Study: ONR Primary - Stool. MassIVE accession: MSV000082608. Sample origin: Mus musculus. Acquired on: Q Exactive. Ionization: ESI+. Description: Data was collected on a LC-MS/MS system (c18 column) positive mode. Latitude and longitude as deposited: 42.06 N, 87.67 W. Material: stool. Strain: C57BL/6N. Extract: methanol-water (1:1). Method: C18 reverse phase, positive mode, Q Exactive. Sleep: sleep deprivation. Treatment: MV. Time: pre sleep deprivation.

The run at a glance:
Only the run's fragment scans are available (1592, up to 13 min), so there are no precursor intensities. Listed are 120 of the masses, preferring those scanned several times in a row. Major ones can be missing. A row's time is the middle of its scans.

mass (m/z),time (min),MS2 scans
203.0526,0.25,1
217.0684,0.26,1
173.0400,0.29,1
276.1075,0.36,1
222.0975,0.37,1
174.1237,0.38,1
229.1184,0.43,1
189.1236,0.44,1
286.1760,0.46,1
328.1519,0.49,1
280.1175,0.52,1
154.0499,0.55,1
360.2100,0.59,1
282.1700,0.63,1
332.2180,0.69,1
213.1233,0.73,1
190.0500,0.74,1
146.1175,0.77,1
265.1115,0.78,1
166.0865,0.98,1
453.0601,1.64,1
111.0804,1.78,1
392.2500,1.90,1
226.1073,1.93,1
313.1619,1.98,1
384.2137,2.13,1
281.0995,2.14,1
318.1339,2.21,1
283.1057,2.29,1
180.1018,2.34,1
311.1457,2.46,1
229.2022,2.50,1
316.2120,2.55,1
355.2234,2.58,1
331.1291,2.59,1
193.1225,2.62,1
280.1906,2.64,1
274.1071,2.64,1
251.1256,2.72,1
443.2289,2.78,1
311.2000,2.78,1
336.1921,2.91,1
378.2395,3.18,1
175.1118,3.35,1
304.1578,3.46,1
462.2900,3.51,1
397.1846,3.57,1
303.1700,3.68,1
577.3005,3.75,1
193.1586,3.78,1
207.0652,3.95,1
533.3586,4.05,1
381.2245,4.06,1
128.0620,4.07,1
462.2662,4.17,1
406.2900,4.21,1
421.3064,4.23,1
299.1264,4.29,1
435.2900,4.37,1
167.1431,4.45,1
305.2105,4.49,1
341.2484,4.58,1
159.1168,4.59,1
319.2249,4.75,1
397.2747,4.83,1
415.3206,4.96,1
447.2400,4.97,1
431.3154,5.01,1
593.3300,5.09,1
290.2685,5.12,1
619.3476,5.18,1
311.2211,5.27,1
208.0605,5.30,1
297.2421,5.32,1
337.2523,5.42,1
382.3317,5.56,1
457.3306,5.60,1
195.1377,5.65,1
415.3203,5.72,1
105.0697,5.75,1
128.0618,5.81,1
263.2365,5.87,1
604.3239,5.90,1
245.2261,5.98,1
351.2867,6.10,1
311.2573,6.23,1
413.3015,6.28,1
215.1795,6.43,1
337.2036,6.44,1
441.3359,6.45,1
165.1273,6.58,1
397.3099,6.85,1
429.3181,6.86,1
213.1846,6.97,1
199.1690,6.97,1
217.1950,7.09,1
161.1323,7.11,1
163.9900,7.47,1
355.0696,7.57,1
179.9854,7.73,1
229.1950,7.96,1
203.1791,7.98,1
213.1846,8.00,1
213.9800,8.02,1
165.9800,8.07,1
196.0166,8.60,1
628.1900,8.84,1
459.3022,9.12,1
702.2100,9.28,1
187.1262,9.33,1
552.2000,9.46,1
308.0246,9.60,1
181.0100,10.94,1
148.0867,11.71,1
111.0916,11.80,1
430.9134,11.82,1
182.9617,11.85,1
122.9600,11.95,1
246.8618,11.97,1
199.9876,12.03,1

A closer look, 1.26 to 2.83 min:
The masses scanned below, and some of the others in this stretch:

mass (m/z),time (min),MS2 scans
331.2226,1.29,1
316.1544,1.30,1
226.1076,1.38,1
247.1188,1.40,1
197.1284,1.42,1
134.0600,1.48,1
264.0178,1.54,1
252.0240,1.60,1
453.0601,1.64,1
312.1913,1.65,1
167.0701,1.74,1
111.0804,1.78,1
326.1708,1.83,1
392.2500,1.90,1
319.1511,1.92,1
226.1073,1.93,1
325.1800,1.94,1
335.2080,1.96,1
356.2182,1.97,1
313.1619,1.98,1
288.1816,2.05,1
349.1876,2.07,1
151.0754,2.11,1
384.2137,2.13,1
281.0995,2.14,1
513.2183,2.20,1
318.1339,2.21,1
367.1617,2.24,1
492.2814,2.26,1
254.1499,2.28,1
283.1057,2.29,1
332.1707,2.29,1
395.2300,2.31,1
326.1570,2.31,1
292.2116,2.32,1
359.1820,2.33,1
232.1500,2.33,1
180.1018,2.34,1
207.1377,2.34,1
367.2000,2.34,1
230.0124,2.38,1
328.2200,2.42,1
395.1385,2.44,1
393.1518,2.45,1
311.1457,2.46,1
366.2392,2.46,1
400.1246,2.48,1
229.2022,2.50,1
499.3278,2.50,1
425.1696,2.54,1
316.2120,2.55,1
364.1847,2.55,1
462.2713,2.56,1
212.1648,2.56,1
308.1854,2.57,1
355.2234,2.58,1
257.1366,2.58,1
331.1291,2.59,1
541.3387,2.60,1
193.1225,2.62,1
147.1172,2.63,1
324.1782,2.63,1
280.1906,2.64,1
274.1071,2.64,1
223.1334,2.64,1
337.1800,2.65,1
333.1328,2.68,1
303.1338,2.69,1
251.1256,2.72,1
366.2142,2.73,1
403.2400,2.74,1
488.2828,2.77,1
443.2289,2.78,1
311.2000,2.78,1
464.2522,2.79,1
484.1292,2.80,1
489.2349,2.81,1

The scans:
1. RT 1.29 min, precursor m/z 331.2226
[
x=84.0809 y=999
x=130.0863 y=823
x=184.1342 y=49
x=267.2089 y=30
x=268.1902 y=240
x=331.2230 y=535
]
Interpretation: Ion C16H31N2O5+, likely [M+H]+ of C16H30N2O5; structure open. Estimated probability 0.96. Class: Carboxylic acids and derivatives.
Assigned peaks:
- 84.0809: C5H10N+
- 130.0863: C6H12NO2+
- 184.1342: C10H18NO2+
- 268.1902: C15H26NO3+ (CH5NO2 lost)
- 331.2230: C16H31N2O5+ precursor
Ranked candidates for C16H30N2O5 [M+H]+:
- NC(CCCCNC(=O)CCCCCCCCC(=O)O)C(=O)O (in silico), p=0.12
- NCCCCC(NC(=O)CCCCCCCCC(=O)O)C(=O)O (in silico), p=0.07
- other, p=0.81

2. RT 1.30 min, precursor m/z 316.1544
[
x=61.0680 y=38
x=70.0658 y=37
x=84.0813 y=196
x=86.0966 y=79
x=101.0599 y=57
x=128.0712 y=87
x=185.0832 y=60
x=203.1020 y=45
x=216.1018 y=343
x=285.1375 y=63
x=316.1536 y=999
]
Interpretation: Composition C18H22NO4+; not identified further. Estimated probability 0.95.
Assigned peaks:
- 70.0658: C4H8N+
- 84.0813: C5H10N+
- 86.0966: C5H12N+
- 101.0599: C5H9O2+
- 128.0712: C6H10NO2+
- 185.0832: C12H11NO+•
- 216.1018: C13H14NO2+
- 316.1536: C18H22NO4+ precursor

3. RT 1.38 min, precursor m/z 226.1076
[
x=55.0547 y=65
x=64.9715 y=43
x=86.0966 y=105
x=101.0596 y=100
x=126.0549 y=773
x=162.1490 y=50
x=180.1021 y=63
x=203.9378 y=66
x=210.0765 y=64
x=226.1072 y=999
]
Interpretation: Ion C11H16NO4+, likely [M+H]+ of C11H15NO4; structure open. Estimated probability 0.70.
Assigned peaks:
- 55.0547: C4H7+
- 86.0966: C5H12N+
- 101.0596: C5H9O2+
- 126.0549: C6H8NO2+
- 180.1021: C10H14NO2+ (CH2O2 lost)
- 210.0765: C10H12NO4+ (CH4 lost)
- 226.1072: C11H16NO4+ precursor
Ranked candidates for C11H15NO4 [M+H]+:
- 5-(3-hydroxy-2-methyl-4-oxo-1-pyridinyl)pentanoic acid, Cc1c(O)c(=O)ccn1CCCCC(=O)O, p=0.07
- Cc1cc(O)cc(=O)n1CCCCC(=O)O (in silico), p=0.06
- CC1=CN(C2CCC(CO)O2)C(=O)CC1=O, p=0.04
- other, p=0.83

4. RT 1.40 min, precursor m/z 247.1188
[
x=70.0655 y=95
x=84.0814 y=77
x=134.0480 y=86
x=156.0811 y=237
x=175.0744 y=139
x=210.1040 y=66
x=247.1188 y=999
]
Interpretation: Precursor ion composition C12H15N4O2+; no structure assigned.
Assigned peaks:
- 70.0655: C4H8N+
- 84.0814: C5H10N+
- 134.0480: C7H6N2O+•
- 156.0811: C11H10N+ (CH5N3O2 lost)
- 247.1188: C12H15N4O2+ precursor

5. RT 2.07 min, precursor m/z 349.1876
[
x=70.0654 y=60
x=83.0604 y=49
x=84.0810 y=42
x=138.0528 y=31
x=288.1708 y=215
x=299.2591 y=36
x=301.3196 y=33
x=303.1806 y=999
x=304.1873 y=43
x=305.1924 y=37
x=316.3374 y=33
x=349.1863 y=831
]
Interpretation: Fragments with one fitting formula: 70.0654 C4H8N+. Tentative formulas, best first: C17H25N4O4+, score 0.12. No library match.

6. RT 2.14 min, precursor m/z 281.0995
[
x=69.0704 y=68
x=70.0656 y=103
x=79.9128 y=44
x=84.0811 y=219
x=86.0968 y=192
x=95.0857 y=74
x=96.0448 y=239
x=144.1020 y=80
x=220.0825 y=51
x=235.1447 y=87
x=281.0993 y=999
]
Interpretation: Ion C10H13N6O4+, likely [M+H]+ of C10H12N6O4; structure open. A better scan would help confirm this. Estimated probability 0.72.
Assigned peaks:
- 69.0704: C5H9+
- 70.0656: C4H8N+
- 84.0811: C5H10N+
- 96.0448: C5H6NO+
- 220.0825: C9H10N5O2+ (CH3NO2 lost)
- 281.0993: C10H13N6O4+ precursor
Ranked candidates for C10H12N6O4 [M+H]+:
- 3-hydroxy-2-(7H-purin-6-ylcarbamoylamino)butanoic acid, CC(O)C(NC(=O)Nc1ncnc2nc[nH]c12)C(=O)O, p=0.46
- other, p=0.54

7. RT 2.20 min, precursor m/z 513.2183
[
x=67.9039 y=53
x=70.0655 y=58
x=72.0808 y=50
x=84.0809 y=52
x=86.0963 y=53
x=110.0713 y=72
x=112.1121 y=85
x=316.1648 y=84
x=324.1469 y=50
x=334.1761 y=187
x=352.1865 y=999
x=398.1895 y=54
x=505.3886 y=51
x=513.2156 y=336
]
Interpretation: Fragments with one fitting formula: 112.1121 C7H14N+, 110.0713 C5H8N3+, 86.0963 C5H12N+, 84.0809 C5H10N+, 70.0655 C4H8N+. No confident formula. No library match.

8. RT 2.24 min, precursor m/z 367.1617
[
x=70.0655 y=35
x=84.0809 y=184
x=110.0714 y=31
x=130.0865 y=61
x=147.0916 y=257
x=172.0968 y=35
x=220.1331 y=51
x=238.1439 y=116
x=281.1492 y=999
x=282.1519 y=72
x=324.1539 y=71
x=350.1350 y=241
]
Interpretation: Tentative composition C16H23N4O6+. A better scan would help confirm this. Estimated probability 0.78.
Assigned peaks:
- 84.0809: C5H10N+
- 130.0865: C6H12NO2+
- 147.0916: C9H11N2+
- 220.1331: C13H18NO2+
- 238.1439: C13H20NO3+
- 281.1492: C14H21N2O4+ (C2H2N2O2 lost)
- 324.1539: C15H22N3O5+ (HNCO lost)
- 350.1350: C16H20N3O6+ (NH3 lost)

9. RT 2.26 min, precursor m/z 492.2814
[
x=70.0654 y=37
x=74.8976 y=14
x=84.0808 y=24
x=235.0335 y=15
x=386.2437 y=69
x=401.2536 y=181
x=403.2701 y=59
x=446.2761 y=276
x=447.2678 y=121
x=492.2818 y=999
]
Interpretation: Ion C24H38N5O6+, likely [M+H]+ of C24H37N5O6; structure open. Estimated probability 0.75.
Assigned peaks:
- 70.0654: C4H8N+
- 84.0808: C5H10N+
- 386.2437: C22H32N3O3+
- 401.2536: C22H33N4O3+ (C2H5NO3 lost)
- 403.2701: C22H35N4O3+ (C2H3NO3 lost)
- 446.2761: C23H36N5O4+ (CH2O2 lost)
- 492.2818: C24H38N5O6+ precursor
Ranked candidates for C24H37N5O6 [M+H]+:
- O=COCN1CCCN2CCN(CC(=O)O)CCCN(CC1)CC(Cc1ccc([N+](=O)[O-])cc1)C2, p=0.35
- other, p=0.65

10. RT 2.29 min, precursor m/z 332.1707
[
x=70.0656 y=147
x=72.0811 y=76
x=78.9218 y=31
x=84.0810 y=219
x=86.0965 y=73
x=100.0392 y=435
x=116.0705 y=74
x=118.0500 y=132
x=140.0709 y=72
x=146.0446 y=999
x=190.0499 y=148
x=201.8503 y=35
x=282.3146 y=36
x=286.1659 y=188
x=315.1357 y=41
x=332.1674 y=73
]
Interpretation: Ion C15H26NO7+, likely [M+H]+ of C15H25NO7; structure open. Estimated probability 0.87. Class: Carboxylic acids and derivatives.
Assigned peaks:
- 70.0656: C4H8N+
- 72.0811: C4H10N+
- 84.0810: C5H10N+
- 86.0965: C5H12N+
- 100.0392: C4H6NO2+
- 116.0705: C5H10NO2+
- 118.0500: C4H8NO3+
- 140.0709: C7H10NO2+
- 146.0446: C5H8NO4+
- 286.1659: C14H24NO5+ (CH2O2 lost)
- 332.1674: C15H26NO7+ precursor

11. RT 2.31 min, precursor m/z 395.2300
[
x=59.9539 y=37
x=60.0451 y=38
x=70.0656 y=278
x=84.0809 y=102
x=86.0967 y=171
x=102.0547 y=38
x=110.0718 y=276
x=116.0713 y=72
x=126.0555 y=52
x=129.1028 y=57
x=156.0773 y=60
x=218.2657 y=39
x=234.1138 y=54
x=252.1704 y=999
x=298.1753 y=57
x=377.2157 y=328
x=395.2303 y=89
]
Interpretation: Fragments with one fitting formula: 129.1028 C6H13N2O+, 126.0555 C6H8NO2+, 116.0713 C5H10NO2+, 86.0967 C5H12N+, 84.0809 C5H10N+, 70.0656 C4H8N+. No confident formula. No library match.

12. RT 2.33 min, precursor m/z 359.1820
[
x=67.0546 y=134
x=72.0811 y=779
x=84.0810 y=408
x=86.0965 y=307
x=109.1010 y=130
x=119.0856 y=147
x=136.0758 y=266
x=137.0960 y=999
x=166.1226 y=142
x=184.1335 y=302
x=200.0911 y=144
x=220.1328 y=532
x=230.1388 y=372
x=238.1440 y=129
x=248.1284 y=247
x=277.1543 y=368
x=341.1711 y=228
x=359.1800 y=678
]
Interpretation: Tentative composition C16H27N2O7+. Estimated probability 0.74.
Assigned peaks:
- 67.0546: C5H7+
- 72.0811: C4H10N+
- 84.0810: C5H10N+
- 86.0965: C5H12N+
- 109.1010: C8H13+
- 119.0856: C9H11+
- 136.0758: C8H10NO+
- 137.0960: C9H13O+
- 166.1226: C10H16NO+
- 184.1335: C10H18NO2+
- 200.0911: C9H14NO4+
- 220.1328: C13H18NO2+
- 230.1388: C11H20NO4+
- 238.1440: C13H20NO3+
- 248.1284: C14H18NO3+
- 277.1543: C15H21N2O3+
- 341.1711: C16H25N2O6+ (H2O lost)
- 359.1800: C16H27N2O7+ precursor

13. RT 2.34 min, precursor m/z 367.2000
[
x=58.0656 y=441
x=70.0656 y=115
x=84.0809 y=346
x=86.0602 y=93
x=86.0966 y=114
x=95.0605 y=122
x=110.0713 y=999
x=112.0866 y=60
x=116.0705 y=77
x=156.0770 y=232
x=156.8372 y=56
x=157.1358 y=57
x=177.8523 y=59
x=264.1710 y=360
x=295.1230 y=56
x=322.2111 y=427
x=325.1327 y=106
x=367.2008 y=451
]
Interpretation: Fragments with one fitting formula: 116.0705 C5H10NO2+, 112.0866 C5H10N3+, 110.0713 C5H8N3+, 95.0605 C5H7N2+, 86.0966 C5H12N+, 86.0602 C4H8NO+, 84.0809 C5H10N+, 70.0656 C4H8N+, 58.0656 C3H8N+. No confident formula. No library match.

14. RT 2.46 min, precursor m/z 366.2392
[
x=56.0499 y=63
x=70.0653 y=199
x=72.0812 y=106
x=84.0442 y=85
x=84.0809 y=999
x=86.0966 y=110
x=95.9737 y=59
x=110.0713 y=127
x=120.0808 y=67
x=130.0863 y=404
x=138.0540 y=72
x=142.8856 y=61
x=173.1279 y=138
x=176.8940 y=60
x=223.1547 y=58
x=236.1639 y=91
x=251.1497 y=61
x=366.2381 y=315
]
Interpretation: Fragments with one fitting formula: 130.0863 C6H12NO2+, 120.0808 C8H10N+, 110.0713 C5H8N3+, 86.0966 C5H12N+, 84.0809 C5H10N+, 84.0442 C4H6NO+, 72.0812 C4H10N+, 70.0653 C4H8N+, 56.0499 C3H6N+. Tentative formulas, best first: C19H32N3O4+, score 0.23. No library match.

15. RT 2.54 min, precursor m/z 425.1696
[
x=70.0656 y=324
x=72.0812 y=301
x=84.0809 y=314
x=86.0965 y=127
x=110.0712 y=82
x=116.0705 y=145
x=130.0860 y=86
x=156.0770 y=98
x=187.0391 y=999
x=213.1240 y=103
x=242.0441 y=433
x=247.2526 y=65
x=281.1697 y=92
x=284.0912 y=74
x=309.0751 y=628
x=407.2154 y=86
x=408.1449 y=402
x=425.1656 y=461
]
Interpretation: Ion C23H25N2O6+, likely [M+H]+ of C23H24N2O6; structure open. Estimated probability 0.84.
Assigned peaks:
- 70.0656: C4H8N+
- 72.0812: C4H10N+
- 84.0809: C5H10N+
- 86.0965: C5H12N+
- 116.0705: C5H10NO2+
- 130.0860: C6H12NO2+
- 187.0391: C11H7O3+
- 213.1240: C10H17N2O3+
- 242.0441: C13H8NO4+
- 284.0912: C16H14NO4+
- 309.0751: C18H13O5+
- 408.1449: C23H22NO6+ (NH3 lost)

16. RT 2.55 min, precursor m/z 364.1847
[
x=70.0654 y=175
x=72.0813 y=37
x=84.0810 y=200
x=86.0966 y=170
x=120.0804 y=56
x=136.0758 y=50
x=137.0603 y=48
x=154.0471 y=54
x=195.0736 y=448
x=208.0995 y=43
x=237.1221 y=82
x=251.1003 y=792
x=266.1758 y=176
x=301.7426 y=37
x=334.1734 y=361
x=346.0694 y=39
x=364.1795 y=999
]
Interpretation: Precursor loses CH2O to 334.1734. Fragments with one fitting formula: 137.0603 C8H9O2+, 136.0758 C8H10NO+, 120.0804 C8H10N+, 86.0966 C5H12N+, 84.0810 C5H10N+, 70.0654 C4H8N+. No confident formula. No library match.

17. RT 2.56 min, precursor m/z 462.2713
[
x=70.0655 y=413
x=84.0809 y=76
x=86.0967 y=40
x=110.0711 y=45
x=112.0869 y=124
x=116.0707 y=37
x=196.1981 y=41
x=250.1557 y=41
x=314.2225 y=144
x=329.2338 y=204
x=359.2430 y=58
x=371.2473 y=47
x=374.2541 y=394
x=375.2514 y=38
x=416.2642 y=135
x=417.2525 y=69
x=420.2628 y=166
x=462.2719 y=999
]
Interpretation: Tentative composition C23H36N5O5+. A better scan would help confirm this. Estimated probability 0.77.
Assigned peaks:
- 70.0655: C4H8N+
- 84.0809: C5H10N+
- 86.0967: C5H12N+
- 110.0711: C5H8N3+
- 112.0869: C5H10N3+
- 116.0707: C5H10NO2+
- 250.1557: C13H20N3O2+
- 314.2225: C19H28N3O+
- 359.2430: C20H31N4O2+
- 374.2541: C20H32N5O2+ (C3H4O3 lost)
- 416.2642: C22H34N5O3+ (CH2O2 lost)
- 462.2719: C23H36N5O5+ precursor

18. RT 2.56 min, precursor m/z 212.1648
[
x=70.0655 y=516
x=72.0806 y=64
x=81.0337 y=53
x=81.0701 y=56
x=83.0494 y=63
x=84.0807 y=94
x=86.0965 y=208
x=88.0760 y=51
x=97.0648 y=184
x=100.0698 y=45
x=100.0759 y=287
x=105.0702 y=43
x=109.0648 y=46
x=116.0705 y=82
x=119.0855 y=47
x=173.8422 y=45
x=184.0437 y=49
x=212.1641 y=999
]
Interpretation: Tentative composition C12H22NO2+. Estimated probability 0.61.
Assigned peaks:
- 70.0655: C4H8N+
- 72.0806: C4H10N+
- 81.0337: C5H5O+
- 81.0701: C6H9+
- 83.0494: C5H7O+
- 84.0807: C5H10N+
- 86.0965: C5H12N+
- 88.0760: C4H10NO+
- 97.0648: C6H9O+
- 100.0759: C5H10NO+
- 105.0702: C8H9+
- 109.0648: C7H9O+
- 116.0705: C5H10NO2+ (C7H12 lost)
- 119.0855: C9H11+
- 212.1641: C12H22NO2+ precursor

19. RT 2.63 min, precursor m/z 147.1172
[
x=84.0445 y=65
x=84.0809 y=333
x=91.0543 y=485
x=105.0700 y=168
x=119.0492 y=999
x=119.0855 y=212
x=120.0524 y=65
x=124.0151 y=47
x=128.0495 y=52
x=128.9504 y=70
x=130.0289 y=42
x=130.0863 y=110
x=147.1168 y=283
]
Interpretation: Precursor loses C2H4 to 119.0855, C3H6 to 105.0700, C4H8 to 91.0543. Fragments with one fitting formula: 119.0855 C9H11+, 105.0700 C8H9+, 91.0543 C7H7+. No confident formula. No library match.

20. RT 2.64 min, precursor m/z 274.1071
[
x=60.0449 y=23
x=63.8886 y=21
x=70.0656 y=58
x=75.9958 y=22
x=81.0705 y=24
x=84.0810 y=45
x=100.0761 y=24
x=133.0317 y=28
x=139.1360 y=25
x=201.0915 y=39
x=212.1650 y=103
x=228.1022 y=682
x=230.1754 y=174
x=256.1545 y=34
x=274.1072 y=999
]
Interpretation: Ion C15H16NO4+, likely [M+H]+ of C15H15NO4; structure open. Estimated probability 0.70.
Assigned peaks:
- 70.0656: C4H8N+
- 84.0810: C5H10N+
- 201.0915: C13H13O2+ (C2H3NO2 lost)
- 228.1022: C14H14NO2+ (CH2O2 lost)
- 274.1072: C15H16NO4+ precursor
Ranked candidates for C15H15NO4 [M+H]+:
- 2-[(1,4-dioxonaphthalen-2-yl)amino]-3-methylbutanoic acid, CC(C)C(NC1=CC(=O)c2ccccc2C1=O)C(=O)O, p=0.08
- Cc1cc(O)cc(=O)n1C(Cc1ccccc1)C(=O)O, p=0.04
- other, p=0.88

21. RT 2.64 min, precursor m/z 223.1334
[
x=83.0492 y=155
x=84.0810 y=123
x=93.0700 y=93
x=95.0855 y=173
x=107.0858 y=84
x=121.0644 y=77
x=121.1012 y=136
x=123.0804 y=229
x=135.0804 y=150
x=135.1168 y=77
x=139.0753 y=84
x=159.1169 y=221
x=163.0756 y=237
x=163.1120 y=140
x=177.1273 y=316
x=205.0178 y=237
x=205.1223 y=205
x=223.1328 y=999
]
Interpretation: Precursor loses H2O to 205.1223, CH2O2 to 177.1273, C2H4O2 to 163.1120, CH2O2 + H2O to 159.1169. Fragments with one fitting formula: 163.1120 C11H15O+, 159.1169 C12H15+, 135.1168 C10H15+, 135.0804 C9H11O+, 123.0804 C8H11O+, 121.1012 C9H13+, 107.0858 C8H11+, 95.0855 C7H11+, 93.0700 C7H9+, 84.0810 C5H10N+, 83.0492 C5H7O+. No confident formula. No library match.

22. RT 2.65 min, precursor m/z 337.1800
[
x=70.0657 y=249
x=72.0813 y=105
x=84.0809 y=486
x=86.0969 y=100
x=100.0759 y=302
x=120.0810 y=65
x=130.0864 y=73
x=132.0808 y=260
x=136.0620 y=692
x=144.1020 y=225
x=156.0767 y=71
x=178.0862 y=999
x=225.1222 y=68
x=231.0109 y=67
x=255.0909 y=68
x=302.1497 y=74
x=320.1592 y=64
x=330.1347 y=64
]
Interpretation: Fragments with one fitting formula: 144.1020 C7H14NO2+, 132.0808 C9H10N+, 130.0864 C6H12NO2+, 120.0810 C8H10N+, 100.0759 C5H10NO+, 86.0969 C5H12N+, 84.0809 C5H10N+, 72.0813 C4H10N+, 70.0657 C4H8N+. No confident formula. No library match.

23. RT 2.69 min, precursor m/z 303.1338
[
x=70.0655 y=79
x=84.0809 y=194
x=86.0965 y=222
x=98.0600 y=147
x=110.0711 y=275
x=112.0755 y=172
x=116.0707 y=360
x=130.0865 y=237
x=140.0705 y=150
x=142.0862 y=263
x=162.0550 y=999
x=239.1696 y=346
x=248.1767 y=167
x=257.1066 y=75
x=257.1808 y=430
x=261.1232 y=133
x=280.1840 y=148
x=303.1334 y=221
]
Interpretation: Tentative composition C16H19N2O4+. Estimated probability 0.82.
Assigned peaks:
- 70.0655: C4H8N+
- 84.0809: C5H10N+
- 86.0965: C5H12N+
- 98.0600: C5H8NO+
- 112.0755: C6H10NO+
- 116.0707: C5H10NO2+
- 130.0865: C6H12NO2+
- 140.0705: C7H10NO2+
- 142.0862: C7H12NO2+
- 162.0550: C9H8NO2+
- 261.1232: C14H17N2O3+ (C2H2O lost)
- 303.1334: C16H19N2O4+ precursor

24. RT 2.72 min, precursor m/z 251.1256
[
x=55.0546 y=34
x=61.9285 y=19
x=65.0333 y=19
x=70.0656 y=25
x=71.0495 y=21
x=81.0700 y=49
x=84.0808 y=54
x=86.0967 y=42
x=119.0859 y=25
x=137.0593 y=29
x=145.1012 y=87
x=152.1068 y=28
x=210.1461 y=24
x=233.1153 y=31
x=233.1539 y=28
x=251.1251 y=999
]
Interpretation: Precursor loses H2O to 233.1153. Fragments with one fitting formula: 86.0967 C5H12N+, 84.0808 C5H10N+, 81.0700 C6H9+, 71.0495 C4H7O+, 70.0656 C4H8N+, 55.0546 C4H7+. No confident formula. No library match.

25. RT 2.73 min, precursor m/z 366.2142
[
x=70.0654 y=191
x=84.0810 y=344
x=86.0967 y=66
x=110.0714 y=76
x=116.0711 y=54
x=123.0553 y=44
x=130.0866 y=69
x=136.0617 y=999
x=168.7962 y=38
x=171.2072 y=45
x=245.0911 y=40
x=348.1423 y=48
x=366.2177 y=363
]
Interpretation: Fragments with one fitting formula: 136.0617 C5H6N5+, 130.0866 C6H12NO2+, 116.0711 C5H10NO2+, 110.0714 C5H8N3+, 86.0967 C5H12N+, 84.0810 C5H10N+, 70.0654 C4H8N+. No confident formula. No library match.

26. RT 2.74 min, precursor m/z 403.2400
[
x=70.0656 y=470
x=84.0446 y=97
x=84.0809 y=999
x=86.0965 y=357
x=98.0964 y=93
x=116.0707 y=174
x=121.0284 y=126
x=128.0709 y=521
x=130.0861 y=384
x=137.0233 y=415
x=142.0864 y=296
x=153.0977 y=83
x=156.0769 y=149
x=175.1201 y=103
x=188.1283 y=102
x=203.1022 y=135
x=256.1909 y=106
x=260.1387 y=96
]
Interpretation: Fragments with one fitting formula: 156.0769 C6H10N3O2+, 142.0864 C7H12NO2+, 130.0861 C6H12NO2+, 128.0709 C6H10NO2+, 116.0707 C5H10NO2+, 98.0964 C6H12N+, 86.0965 C5H12N+, 84.0809 C5H10N+, 84.0446 C4H6NO+, 70.0656 C4H8N+. No confident formula. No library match.

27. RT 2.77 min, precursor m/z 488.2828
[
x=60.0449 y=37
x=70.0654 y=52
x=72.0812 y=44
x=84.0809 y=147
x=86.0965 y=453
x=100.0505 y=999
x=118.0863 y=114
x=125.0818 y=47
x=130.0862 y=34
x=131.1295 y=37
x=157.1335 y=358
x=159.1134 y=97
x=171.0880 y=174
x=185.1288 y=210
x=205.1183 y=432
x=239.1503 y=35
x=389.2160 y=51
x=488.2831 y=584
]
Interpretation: Fragments with one fitting formula: 157.1335 C8H17N2O+, 118.0863 C5H12NO2+, 100.0505 C3H6N3O+, 86.0965 C5H12N+, 84.0809 C5H10N+, 70.0654 C4H8N+. No confident formula. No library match.

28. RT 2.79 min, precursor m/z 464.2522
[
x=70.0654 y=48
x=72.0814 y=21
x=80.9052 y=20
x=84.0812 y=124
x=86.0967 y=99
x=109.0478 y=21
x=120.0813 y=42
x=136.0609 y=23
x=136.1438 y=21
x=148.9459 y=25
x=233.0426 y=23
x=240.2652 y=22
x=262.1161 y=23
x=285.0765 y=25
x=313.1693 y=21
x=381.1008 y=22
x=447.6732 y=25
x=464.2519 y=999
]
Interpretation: Tentative composition C22H34N5O6+. A better scan would help confirm this. Estimated probability 0.72.
Assigned peaks:
- 70.0654: C4H8N+
- 72.0814: C4H10N+
- 84.0812: C5H10N+
- 86.0967: C5H12N+
- 120.0813: C8H10N+
- 233.0426: C10H7N3O4+•
- 464.2519: C22H34N5O6+ precursor
Ranked candidates for C22H33N5O6 [M+H]+:
- CC(C)CC(NC(=O)C(Cc1ccccc1)NC(=O)C(N)CC(N)=O)C(=O)NC(C)C(=O)O (in silico), p=0.08
- CCC(C)C(NC(=O)C(Cc1ccccc1)NC(=O)C(N)CC(N)=O)C(=O)NC(C)C(=O)O (in silico), p=0.04
- other, p=0.88

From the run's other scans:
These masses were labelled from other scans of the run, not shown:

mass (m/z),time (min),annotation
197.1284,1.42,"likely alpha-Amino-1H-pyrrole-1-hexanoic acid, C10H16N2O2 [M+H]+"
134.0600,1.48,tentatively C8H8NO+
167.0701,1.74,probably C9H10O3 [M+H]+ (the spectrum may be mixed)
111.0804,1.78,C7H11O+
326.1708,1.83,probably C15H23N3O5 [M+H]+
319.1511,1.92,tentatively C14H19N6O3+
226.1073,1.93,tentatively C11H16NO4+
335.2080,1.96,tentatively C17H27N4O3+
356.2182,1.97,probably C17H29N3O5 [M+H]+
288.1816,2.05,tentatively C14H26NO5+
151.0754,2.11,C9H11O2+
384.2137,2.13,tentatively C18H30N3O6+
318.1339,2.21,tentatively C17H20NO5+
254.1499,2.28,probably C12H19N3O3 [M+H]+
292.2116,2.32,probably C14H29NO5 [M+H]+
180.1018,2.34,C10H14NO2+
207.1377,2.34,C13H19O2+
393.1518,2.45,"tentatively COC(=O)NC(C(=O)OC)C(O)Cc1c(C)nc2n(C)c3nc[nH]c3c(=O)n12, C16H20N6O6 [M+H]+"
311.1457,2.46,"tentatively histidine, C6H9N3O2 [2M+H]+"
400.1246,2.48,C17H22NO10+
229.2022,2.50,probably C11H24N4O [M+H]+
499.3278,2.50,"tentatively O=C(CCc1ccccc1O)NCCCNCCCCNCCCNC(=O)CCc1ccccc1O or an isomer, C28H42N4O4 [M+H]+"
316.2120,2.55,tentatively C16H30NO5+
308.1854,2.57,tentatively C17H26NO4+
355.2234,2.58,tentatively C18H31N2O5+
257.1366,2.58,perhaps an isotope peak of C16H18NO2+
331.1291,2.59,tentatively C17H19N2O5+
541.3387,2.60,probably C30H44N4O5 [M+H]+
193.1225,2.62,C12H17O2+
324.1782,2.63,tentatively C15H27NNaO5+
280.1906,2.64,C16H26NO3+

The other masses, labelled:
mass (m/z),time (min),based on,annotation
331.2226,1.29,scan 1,probably C16H30N2O5 [M+H]+
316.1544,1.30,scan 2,C18H22NO4+
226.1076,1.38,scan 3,probably C11H15NO4 [M+H]+
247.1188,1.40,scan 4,C12H15N4O2+
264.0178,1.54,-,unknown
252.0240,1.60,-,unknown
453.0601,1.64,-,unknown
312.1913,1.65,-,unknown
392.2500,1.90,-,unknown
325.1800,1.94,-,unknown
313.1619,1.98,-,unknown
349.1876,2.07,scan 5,unknown
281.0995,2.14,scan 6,probably C10H12N6O4 [M+H]+
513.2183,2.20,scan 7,unknown
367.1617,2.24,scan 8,tentatively C16H23N4O6+
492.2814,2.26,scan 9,probably C24H37N5O6 [M+H]+
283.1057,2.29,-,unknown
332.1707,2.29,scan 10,probably C15H25NO7 [M+H]+
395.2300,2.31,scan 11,unknown
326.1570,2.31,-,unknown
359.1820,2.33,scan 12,tentatively C16H27N2O7+
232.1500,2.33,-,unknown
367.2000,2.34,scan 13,unknown
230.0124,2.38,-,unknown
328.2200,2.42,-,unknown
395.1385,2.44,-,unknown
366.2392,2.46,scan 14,unknown
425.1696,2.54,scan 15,probably C23H24N2O6 [M+H]+
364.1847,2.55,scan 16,unknown
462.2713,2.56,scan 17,tentatively C23H36N5O5+
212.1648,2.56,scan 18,tentatively C12H22NO2+
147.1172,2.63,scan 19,unknown
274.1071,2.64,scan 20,probably C15H15NO4 [M+H]+
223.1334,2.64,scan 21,unknown
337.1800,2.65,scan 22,unknown
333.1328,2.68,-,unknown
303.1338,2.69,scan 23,tentatively C16H19N2O4+
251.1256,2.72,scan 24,unknown
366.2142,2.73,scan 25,unknown
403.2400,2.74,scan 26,unknown
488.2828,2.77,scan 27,unknown
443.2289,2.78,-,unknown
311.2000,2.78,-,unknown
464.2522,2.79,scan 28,tentatively C22H34N5O6+
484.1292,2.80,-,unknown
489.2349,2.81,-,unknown